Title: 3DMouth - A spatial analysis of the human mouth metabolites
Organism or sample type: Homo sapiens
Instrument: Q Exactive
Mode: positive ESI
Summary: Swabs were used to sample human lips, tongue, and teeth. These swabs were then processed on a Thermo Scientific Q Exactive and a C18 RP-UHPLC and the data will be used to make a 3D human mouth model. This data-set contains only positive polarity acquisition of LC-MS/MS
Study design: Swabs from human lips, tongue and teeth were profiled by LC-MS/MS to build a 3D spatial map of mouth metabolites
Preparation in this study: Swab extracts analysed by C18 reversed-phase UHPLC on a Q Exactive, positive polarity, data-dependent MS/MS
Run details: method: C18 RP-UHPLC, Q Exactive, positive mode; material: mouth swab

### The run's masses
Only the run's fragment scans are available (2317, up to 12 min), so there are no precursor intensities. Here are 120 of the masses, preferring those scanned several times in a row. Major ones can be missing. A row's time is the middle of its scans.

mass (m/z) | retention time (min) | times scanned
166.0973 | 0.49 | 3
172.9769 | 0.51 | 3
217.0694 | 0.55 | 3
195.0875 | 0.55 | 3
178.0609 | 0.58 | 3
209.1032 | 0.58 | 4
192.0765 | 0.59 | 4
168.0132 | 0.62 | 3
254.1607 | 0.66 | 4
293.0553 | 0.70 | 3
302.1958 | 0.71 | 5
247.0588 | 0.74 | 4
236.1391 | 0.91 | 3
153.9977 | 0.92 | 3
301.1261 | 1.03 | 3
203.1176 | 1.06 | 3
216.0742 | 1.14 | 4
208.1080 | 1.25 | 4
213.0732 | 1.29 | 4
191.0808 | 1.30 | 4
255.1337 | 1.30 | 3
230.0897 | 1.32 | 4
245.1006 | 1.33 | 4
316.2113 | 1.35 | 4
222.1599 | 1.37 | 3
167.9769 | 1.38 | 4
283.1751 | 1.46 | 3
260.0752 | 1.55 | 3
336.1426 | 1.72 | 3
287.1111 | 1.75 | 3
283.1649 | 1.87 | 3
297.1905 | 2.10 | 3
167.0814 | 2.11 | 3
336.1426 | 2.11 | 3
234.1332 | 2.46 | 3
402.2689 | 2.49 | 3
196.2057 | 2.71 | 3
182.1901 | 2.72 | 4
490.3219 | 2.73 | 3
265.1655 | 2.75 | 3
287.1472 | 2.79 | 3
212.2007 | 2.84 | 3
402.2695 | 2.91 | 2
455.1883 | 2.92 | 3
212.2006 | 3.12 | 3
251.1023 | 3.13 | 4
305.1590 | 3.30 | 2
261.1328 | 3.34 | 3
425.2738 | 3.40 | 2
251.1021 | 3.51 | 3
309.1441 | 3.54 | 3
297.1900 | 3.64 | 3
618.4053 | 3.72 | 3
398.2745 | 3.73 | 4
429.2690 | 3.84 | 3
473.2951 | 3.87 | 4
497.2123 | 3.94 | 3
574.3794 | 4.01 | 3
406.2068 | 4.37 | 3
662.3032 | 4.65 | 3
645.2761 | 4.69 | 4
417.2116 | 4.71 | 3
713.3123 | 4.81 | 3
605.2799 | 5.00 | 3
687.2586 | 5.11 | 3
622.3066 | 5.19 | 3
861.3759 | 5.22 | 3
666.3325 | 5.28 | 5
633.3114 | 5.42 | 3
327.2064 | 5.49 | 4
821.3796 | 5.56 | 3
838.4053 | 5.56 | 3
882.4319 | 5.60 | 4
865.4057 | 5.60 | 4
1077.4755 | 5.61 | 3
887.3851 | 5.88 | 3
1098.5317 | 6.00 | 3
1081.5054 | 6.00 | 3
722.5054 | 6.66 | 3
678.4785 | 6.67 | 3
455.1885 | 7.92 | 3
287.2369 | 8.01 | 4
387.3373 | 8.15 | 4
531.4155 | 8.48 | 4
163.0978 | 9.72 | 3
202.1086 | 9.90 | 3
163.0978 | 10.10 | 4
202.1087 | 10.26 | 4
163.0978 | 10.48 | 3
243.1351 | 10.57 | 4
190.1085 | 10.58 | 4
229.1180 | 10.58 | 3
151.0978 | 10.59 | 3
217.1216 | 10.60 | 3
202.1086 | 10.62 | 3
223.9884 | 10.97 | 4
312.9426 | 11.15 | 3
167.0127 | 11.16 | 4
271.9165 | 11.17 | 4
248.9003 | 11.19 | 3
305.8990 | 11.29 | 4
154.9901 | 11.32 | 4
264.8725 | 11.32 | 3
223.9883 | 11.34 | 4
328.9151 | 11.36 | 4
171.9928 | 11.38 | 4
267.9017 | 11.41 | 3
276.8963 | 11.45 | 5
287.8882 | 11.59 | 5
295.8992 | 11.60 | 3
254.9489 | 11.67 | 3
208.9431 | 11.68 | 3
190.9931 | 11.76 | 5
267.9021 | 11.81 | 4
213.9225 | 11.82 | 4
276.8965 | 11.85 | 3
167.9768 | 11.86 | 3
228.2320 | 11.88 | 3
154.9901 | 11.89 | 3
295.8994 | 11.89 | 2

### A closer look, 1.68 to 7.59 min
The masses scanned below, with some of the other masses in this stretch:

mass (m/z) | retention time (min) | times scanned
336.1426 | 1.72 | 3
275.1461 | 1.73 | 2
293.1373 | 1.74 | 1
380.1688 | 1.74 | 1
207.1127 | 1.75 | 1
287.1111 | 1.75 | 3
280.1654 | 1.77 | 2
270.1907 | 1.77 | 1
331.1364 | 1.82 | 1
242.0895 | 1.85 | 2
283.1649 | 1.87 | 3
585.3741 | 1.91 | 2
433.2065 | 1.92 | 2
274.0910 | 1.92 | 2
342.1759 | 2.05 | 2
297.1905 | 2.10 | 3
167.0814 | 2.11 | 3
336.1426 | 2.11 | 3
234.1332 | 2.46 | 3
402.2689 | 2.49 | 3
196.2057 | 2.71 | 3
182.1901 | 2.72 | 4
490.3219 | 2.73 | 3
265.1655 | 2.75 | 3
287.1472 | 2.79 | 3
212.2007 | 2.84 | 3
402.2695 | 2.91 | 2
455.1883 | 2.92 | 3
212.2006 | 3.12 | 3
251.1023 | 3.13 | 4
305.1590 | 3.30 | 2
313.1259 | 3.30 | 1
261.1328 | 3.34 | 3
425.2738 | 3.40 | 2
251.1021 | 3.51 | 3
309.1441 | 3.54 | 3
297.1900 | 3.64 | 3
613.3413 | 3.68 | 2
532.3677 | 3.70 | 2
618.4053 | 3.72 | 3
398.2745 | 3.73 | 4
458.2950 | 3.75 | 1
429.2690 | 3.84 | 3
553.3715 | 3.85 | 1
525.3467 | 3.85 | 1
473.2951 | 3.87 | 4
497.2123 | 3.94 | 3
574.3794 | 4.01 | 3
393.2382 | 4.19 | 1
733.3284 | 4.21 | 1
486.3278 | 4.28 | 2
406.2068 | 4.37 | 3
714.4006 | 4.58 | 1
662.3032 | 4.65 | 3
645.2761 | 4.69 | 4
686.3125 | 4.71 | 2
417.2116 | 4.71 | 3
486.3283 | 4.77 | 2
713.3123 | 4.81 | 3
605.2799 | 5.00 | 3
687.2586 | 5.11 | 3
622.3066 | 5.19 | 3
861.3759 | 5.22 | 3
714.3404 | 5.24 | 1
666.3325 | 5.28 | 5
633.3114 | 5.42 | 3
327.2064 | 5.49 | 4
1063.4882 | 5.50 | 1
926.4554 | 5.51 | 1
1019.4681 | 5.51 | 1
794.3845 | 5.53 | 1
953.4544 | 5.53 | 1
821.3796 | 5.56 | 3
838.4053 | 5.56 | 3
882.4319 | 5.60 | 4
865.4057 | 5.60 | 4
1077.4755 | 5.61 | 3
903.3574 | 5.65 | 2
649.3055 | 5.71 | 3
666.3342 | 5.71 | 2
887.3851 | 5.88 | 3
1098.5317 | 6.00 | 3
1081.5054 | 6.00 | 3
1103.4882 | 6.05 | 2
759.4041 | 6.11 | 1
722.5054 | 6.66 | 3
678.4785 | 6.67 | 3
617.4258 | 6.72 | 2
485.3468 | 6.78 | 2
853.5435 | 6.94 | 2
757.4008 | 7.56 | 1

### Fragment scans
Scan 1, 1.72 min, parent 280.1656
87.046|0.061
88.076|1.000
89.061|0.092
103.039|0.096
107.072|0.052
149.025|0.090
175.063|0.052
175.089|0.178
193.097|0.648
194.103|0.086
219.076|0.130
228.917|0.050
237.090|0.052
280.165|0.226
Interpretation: Ion formula probably C14H22N3O3+. This spectrum alone may not be enough to confirm it. Estimated probability 0.56.
Peaks:
  280.165 C14H22N3O3+ precursor
  193.097 C10H13N2O2+
  103.039 C4H7O3+
  88.076 C4H10NO+

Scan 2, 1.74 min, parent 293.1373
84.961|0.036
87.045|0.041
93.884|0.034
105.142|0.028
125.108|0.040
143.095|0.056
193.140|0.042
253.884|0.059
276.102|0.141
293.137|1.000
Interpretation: Ion formula probably C15H18N4NaO+. Another ion of the same compound would help confirm this.

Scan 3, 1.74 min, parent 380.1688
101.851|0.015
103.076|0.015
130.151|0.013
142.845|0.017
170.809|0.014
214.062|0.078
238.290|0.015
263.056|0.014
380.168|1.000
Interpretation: Likely formula C18H23N5O3 ([M+Na]+, ion C18H23N5NaO3+). Another ion of the same compound would help confirm this. Estimated probability 0.81.
Peaks:
  380.168 C18H23N5NaO3+ precursor
  263.056 C12H8N4NaO2+
  103.076 C5H11O2+

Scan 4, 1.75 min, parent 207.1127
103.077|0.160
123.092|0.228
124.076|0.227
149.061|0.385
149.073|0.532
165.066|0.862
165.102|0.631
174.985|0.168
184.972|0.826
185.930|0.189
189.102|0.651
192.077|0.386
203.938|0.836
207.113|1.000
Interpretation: Likely formula C11H14N2O2 ([M+H]+, ion C11H15N2O2+).

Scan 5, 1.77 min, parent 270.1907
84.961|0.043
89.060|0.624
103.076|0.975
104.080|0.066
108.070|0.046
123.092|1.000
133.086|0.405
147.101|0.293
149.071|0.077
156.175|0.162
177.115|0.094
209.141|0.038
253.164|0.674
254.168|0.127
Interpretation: The ion is C11H28NO6+. Estimated probability 1.00. Class: Organooxygen compounds.
Peaks:
  253.164 C11H25O6+
  156.175 C10H22N+
  147.101 C7H15O3+
  103.076 C5H11O2+
  89.060 C4H9O2+

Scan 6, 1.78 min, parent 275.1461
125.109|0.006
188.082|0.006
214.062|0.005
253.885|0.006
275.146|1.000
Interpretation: Ion formula probably C11H24NaO6+. Another ion of the same compound would help confirm this.

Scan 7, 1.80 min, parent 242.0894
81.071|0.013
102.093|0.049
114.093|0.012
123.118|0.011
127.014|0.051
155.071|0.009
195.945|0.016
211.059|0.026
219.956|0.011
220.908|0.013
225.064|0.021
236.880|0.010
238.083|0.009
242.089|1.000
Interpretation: The ion is C11H13N3NaO2+. Another ion of the same compound would help confirm this.

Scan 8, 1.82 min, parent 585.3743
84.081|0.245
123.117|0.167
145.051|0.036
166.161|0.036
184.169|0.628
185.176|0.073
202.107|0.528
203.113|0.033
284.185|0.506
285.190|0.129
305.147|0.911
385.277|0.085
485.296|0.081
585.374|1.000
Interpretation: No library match. Formula: undetermined. Fragments with one fitting formula: 123.117 C9H15+, 84.081 C5H10N+. Possible markers: 84.081 (lysine or pipecolate immonium).

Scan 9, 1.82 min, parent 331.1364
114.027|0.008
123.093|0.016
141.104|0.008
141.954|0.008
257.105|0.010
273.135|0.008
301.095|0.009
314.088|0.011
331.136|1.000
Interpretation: Ion formula probably C13H24NaO8+. Another ion of the same compound would help confirm this.

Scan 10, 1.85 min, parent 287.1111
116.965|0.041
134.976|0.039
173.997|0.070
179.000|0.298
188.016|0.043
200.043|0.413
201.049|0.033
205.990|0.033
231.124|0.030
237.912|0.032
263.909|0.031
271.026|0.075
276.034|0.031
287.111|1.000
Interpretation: Ion formula probably C12H16N4NaO3+. Another ion of the same compound would help confirm this.

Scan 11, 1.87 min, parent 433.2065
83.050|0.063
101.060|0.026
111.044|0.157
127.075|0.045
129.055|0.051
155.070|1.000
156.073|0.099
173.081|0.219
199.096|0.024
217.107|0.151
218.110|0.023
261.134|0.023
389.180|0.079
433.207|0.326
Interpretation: Tentatively 1,4,7,14,17,20-hexaoxacyclohexacosane-8,13,21,26-tetrone, O=C1CCCCC(=O)OCCOCCOC(=O)CCCCC(=O)OCCOCCO1 (C20H32O10, [M+H]+). Estimated probability 0.67. Class: Carboxylic acids and derivatives.
Structure candidates for C20H32O10 [M+H]+, most likely first:
  1,4,7,14,17,20-hexaoxacyclohexacosane-8,13,21,26-tetrone, O=C1CCCCC(=O)OCCOCCOC(=O)CCCCC(=O)OCCOCCO1 (67%)
  other (33%)
Peaks:
  433.207 C20H33O10+ precursor
  389.180 C18H29O9+
  217.107 C10H17O5+
  173.081 C8H13O4+
  129.055 C6H9O3+
  127.075 C7H11O2+
  111.044 C6H7O2+
  83.050 C5H7O+

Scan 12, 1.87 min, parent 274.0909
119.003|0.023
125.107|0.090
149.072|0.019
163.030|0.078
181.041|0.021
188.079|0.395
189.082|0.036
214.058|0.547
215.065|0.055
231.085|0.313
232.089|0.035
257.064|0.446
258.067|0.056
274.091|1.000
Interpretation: Ion formula probably C10H13N5NaO3+. Estimated probability 0.59.
Peaks:
  274.091 C10H13N5NaO3+ precursor
  257.064 C10H10N4NaO3+
  231.085 C9H12N4NaO2+
  214.058 C9H9N3NaO2+
  125.107 C7H13N2+

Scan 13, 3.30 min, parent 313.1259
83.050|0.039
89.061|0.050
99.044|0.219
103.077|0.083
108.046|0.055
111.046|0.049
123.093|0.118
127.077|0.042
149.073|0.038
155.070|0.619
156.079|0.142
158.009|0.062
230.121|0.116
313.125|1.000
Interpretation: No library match. Formula: undetermined. Fragments with one fitting formula: 99.044 C5H7O2+, 83.050 C5H7O+.

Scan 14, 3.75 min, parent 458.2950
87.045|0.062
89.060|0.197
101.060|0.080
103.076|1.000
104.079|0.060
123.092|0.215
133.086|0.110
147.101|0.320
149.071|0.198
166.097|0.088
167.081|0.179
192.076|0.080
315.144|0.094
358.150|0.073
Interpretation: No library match. Formula: undetermined. Fragments with one fitting formula: 166.097 C8H12N3O+, 123.092 C7H11N2+, 89.060 C4H9O2+, 87.045 C4H7O2+. Possible markers: 89.060 (polyethylene glycol unit).

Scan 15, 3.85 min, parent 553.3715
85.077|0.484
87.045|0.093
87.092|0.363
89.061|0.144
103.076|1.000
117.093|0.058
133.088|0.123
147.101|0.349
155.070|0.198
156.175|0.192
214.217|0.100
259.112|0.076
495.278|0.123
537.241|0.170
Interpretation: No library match. Formula: undetermined. Fragments with one fitting formula: 156.175 C10H22N+, 87.092 C4H11N2+, 87.045 C4H7O2+, 85.077 C4H9N2+.

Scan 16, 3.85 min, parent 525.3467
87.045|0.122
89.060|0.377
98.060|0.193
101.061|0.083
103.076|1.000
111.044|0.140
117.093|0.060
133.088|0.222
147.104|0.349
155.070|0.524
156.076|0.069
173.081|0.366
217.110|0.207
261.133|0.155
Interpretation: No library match. Formula: undetermined. Fragments with one fitting formula: 98.060 C5H8NO+, 89.060 C4H9O2+, 87.045 C4H7O2+. Possible markers: 89.060 (polyethylene glycol unit).

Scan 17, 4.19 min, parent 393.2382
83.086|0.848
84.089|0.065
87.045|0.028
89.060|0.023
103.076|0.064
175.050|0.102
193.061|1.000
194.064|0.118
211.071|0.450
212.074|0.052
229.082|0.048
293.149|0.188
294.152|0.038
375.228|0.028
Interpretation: Level 4: C21H32N2O5 | [M+H]+.
Peaks:
  293.149 C15H21N2O4+
  229.082 C9H13N2O5+
  211.071 C9H11N2O4+
  193.061 C9H9N2O3+
  175.050 C9H7N2O2+
  103.076 C5H11O2+
  83.086 C6H11+

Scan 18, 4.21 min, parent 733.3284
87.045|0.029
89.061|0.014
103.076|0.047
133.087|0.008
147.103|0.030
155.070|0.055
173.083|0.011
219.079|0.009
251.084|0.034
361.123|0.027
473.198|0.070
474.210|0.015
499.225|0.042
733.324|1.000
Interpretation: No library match. Formula: undetermined. Fragments with one fitting formula: 103.076 C5H11O2+, 89.061 C4H9O2+. Possible markers: 89.061 (polyethylene glycol unit).

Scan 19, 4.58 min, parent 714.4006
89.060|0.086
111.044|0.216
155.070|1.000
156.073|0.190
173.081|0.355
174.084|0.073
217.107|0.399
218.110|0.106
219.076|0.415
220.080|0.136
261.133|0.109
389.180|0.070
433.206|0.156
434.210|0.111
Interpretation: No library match. Formula: undetermined. Fragments with one fitting formula: 89.060 C4H9O2+.

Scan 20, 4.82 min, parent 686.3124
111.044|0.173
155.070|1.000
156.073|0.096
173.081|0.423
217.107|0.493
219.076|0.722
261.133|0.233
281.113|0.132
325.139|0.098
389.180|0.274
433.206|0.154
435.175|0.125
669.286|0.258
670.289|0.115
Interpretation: Level 4: C36H41FN7O6+.
Peaks:
  669.286 C36H38FN6O6+
  219.076 C11H11N2O3+
  111.044 C6H7O2+

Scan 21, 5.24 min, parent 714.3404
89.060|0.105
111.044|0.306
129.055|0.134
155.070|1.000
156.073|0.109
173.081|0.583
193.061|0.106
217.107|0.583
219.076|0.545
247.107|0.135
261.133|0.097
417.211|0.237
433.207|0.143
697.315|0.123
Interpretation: Level 4: C38H44FN7O6 | [M+H]+.
Peaks:
  697.315 C38H42FN6O6+
  247.107 C13H15N2O3+
  219.076 C11H11N2O3+
  193.061 C9H9N2O3+
  129.055 C6H9O3+
  111.044 C6H7O2+

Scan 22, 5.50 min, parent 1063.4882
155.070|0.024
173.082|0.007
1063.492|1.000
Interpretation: Ion formula probably C48H80NaO24+. Another ion of the same compound would help confirm this. Estimated probability 0.83.

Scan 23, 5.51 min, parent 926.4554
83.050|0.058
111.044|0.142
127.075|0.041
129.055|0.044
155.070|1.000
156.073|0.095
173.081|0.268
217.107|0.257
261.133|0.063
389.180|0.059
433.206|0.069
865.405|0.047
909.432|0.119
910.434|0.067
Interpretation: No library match. Formula: undetermined. Precursor loses NH3 to 909.432. Fragments with one fitting formula: 83.050 C5H7O+.

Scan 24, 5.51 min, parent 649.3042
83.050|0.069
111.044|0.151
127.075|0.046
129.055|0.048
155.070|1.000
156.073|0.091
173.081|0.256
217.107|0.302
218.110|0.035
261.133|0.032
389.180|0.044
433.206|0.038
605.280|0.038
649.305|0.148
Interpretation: Ion formula probably C30H49O15+. Estimated probability 0.66.
Structure candidates for C30H48O15 [M+H]+, most likely first:
  O=C1CCCCC(=O)OCCOCCOC(=O)CCCCC(=O)OCCOCCOC(=O)CCCCC(=O)OCCOCCO1 (in silico) (22%)
  other (78%)
Peaks:
  649.305 C30H49O15+ precursor
  389.180 C18H29O9+
  217.107 C10H17O5+
  173.081 C8H13O4+
  129.055 C6H9O3+
  127.075 C7H11O2+
  111.044 C6H7O2+
  83.050 C5H7O+

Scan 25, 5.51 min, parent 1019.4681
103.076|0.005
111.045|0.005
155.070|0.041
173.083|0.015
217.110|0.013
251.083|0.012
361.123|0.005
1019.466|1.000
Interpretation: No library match. Formula: undetermined. Fragments with one fitting formula: 111.045 C6H7O2+, 103.076 C5H11O2+.

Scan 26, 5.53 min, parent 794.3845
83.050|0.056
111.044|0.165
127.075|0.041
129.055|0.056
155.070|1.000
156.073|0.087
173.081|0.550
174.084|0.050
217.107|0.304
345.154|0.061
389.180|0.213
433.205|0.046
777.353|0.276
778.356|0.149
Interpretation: Ion formula probably C36H60NO18+. Estimated probability 0.56.
Peaks:
  777.353 C36H57O18+
  389.180 C18H29O9+
  345.154 C16H25O8+
  217.107 C10H17O5+
  173.081 C8H13O4+
  129.055 C6H9O3+
  127.075 C7H11O2+
  111.044 C6H7O2+
  83.050 C5H7O+

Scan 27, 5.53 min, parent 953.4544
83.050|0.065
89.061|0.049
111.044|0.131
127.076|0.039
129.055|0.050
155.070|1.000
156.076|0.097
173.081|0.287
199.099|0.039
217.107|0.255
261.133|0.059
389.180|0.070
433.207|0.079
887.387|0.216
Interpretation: Ion formula probably C44H73O22+. Another ion of the same compound would help confirm this. Estimated probability 0.66.
Peaks:
  433.207 C20H33O10+
  389.180 C18H29O9+
  261.133 C12H21O6+
  217.107 C10H17O5+
  173.081 C8H13O4+
  129.055 C6H9O3+
  111.044 C6H7O2+
  83.050 C5H7O+

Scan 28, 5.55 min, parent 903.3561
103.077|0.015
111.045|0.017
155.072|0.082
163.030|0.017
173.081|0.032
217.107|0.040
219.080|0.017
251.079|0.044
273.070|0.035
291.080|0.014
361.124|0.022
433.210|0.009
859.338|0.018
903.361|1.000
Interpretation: Ion formula probably C40H64KO20+. Another ion of the same compound would help confirm this. Estimated probability 0.64.
Peaks:
  903.361 C40H64KO20+ precursor
  859.338 C38H60KO19+
  433.210 C20H33O10+
  361.124 C26H17O2+
  217.107 C10H17O5+
  173.081 C8H13O4+
  111.045 C6H7O2+

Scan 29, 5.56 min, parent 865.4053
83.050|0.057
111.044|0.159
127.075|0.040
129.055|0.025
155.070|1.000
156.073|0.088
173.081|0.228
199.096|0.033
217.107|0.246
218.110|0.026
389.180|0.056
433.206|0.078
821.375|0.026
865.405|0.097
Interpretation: Ion formula probably C40H65O20+. Estimated probability 0.81.
Peaks:
  865.405 C40H65O20+ precursor
  433.206 C20H33O10+
  389.180 C18H29O9+
  217.107 C10H17O5+
  173.081 C8H13O4+
  111.044 C6H7O2+
  83.050 C5H7O+

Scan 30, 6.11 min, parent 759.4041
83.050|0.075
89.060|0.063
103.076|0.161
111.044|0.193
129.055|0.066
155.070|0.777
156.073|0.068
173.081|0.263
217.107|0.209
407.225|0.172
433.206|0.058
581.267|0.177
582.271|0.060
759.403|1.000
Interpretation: Formula C34H59N6O11P ([M+H]+), rings plus double bonds: 9. No structure assigned.
Peaks:
  759.403 C34H60N6O11P+ precursor
  129.055 C6H9O3+
  111.044 C6H7O2+
  103.076 C5H11O2+
  89.060 C4H9O2+
  83.050 C5H7O+

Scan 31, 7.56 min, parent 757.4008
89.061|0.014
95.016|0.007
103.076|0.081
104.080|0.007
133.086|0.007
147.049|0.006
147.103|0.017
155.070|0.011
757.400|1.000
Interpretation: Formula only (level 4): C41H50F2N8O4, [M+H]+.
Peaks:
  757.400 C41H51F2N8O4+ precursor
  147.049 C4H5F2N4+
  103.076 C5H11O2+

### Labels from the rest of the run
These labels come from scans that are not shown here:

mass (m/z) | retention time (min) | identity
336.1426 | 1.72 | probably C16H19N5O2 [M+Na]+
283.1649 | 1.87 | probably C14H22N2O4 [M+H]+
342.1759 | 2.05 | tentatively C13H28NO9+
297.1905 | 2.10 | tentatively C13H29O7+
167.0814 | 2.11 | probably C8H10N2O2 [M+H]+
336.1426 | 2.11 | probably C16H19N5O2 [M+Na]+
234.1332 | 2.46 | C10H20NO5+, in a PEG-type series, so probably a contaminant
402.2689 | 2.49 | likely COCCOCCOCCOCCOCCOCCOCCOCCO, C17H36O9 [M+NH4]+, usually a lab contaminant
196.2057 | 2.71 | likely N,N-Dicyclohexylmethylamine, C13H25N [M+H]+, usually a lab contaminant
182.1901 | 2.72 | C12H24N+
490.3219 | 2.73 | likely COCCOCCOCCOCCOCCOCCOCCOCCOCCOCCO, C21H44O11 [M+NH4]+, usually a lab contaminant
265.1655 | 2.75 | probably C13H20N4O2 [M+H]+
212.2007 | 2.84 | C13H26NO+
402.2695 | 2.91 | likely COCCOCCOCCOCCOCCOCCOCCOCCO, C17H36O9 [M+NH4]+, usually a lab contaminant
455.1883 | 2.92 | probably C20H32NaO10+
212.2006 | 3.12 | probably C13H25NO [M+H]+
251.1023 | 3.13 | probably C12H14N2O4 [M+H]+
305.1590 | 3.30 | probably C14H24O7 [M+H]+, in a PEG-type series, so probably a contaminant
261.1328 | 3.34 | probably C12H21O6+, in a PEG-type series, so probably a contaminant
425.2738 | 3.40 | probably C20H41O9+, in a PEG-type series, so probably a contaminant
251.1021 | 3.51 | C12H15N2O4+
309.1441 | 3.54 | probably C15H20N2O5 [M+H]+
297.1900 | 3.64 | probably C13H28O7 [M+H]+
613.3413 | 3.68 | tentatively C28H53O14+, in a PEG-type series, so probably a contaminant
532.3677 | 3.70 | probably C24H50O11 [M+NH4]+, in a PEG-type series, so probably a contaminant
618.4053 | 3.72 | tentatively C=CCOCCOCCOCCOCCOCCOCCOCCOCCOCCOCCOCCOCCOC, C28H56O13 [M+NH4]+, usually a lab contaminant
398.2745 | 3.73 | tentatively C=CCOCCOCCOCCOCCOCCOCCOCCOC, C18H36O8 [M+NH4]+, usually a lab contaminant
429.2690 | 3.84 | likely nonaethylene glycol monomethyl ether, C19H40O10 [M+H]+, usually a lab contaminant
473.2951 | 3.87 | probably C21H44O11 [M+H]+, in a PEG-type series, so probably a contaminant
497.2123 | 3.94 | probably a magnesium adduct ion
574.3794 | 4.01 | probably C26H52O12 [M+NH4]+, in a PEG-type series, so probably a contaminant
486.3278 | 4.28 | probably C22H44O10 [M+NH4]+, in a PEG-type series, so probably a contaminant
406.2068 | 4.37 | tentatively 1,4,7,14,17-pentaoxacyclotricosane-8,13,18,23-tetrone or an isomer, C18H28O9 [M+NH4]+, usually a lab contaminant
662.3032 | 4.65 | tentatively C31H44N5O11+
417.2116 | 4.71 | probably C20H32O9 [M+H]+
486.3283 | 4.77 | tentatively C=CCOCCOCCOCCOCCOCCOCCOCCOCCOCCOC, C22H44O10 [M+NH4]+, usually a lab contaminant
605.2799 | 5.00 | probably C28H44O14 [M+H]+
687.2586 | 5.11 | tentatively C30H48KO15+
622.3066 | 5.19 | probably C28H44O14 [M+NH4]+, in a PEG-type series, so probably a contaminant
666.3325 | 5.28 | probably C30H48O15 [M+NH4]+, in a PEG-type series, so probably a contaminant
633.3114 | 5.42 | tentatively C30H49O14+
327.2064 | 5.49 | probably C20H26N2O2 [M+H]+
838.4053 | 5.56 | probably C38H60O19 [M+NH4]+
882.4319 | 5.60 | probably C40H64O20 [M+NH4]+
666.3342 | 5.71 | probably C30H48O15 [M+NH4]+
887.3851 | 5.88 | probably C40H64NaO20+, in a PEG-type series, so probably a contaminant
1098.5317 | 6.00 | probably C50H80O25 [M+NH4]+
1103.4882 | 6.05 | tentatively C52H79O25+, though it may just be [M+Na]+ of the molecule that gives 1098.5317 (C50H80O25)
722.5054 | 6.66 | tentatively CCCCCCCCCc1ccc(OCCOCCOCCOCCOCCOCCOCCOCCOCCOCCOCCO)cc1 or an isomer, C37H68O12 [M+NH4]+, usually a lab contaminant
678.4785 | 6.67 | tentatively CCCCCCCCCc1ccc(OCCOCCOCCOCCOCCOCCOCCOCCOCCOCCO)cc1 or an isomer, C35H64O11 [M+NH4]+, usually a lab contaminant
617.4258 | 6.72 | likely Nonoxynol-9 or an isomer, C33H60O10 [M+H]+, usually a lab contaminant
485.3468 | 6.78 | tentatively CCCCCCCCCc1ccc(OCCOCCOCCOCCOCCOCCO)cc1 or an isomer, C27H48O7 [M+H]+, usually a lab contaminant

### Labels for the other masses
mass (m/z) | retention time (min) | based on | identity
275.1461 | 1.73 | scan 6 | tentatively C11H24NaO6+
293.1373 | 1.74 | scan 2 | tentatively C15H18N4NaO+
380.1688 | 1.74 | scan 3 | probably C18H23N5O3 [M+Na]+
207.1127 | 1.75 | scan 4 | probably C11H14N2O2 [M+H]+
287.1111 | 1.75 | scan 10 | tentatively C12H16N4NaO3+
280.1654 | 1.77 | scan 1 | tentatively C14H22N3O3+
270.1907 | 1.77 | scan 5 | C11H28NO6+, in a PEG-type series, so probably a contaminant
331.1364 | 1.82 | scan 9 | tentatively C13H24NaO8+
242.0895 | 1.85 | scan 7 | probably C11H13N3NaO2+
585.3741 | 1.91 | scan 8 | not assigned
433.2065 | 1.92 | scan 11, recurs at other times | tentatively 1,4,7,14,17,20-hexaoxacyclohexacosane-8,13,21,26-tetrone, C20H32O10 [M+H]+, usually a lab contaminant (perhaps background, or a peak's tail)
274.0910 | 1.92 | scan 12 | tentatively C10H13N5NaO3+
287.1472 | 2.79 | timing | probably [M+Na]+ of the molecule that gives 265.1655 (C13H20N4O2)
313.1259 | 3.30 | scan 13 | not assigned
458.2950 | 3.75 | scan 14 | not assigned
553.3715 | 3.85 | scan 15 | not assigned
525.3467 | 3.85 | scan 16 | not assigned
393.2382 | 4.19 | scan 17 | probably C21H32N2O5 [M+H]+
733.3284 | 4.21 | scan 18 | not assigned
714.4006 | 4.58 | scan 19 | not assigned
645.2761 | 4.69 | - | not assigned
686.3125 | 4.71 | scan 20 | C36H41FN7O6+
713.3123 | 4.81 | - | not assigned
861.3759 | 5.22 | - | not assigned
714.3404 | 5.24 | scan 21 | probably C38H44FN7O6 [M+H]+
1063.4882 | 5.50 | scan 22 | tentatively C48H80NaO24+, in a PEG-type series, so probably a contaminant
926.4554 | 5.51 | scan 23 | not assigned
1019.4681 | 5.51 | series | probably an ethoxylated polymer, in a series 44.026 Da apart in neutral mass
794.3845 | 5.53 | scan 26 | tentatively C36H60NO18+
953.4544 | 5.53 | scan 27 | tentatively C44H73O22+, in a PEG-type series, so probably a contaminant
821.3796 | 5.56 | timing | probably [M+H]+ of the molecule that gives 838.4053 (C38H60O19)
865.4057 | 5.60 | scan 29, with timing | probably [M+H]+ of the molecule that gives 882.4319 (C40H64O20)
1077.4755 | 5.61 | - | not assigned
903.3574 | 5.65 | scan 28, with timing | probably [M+K]+ of the molecule that gives 882.4319 (C40H64O20)
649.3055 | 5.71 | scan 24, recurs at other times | tentatively C30H49O15+ (perhaps background, or a peak's tail)
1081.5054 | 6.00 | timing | probably [M+H]+ of the molecule that gives 1098.5317 (C50H80O25)
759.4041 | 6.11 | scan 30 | probably C34H59N6O11P [M+H]+
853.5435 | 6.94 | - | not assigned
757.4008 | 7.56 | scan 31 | probably C41H50F2N8O4 [M+H]+

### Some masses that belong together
- At 2.75 min, 2 masses probably come from one molecule, C13H20N4O2: 265.1655 [M+H]+ and 287.1472 [M+Na]+.
- At 5.56 min, 2 masses probably come from one molecule, C38H60O19: 838.4053 [M+NH4]+ and 821.3796 [M+H]+.
- At 5.60 min, 3 masses probably come from one molecule, C40H64O20: 882.4319 [M+NH4]+, 865.4057 [M+H]+ and 903.3574 [M+K]+.
- At 6.00 min, 2 masses probably come from one molecule, C50H80O25: 1098.5317 [M+NH4]+ and 1081.5054 [M+H]+.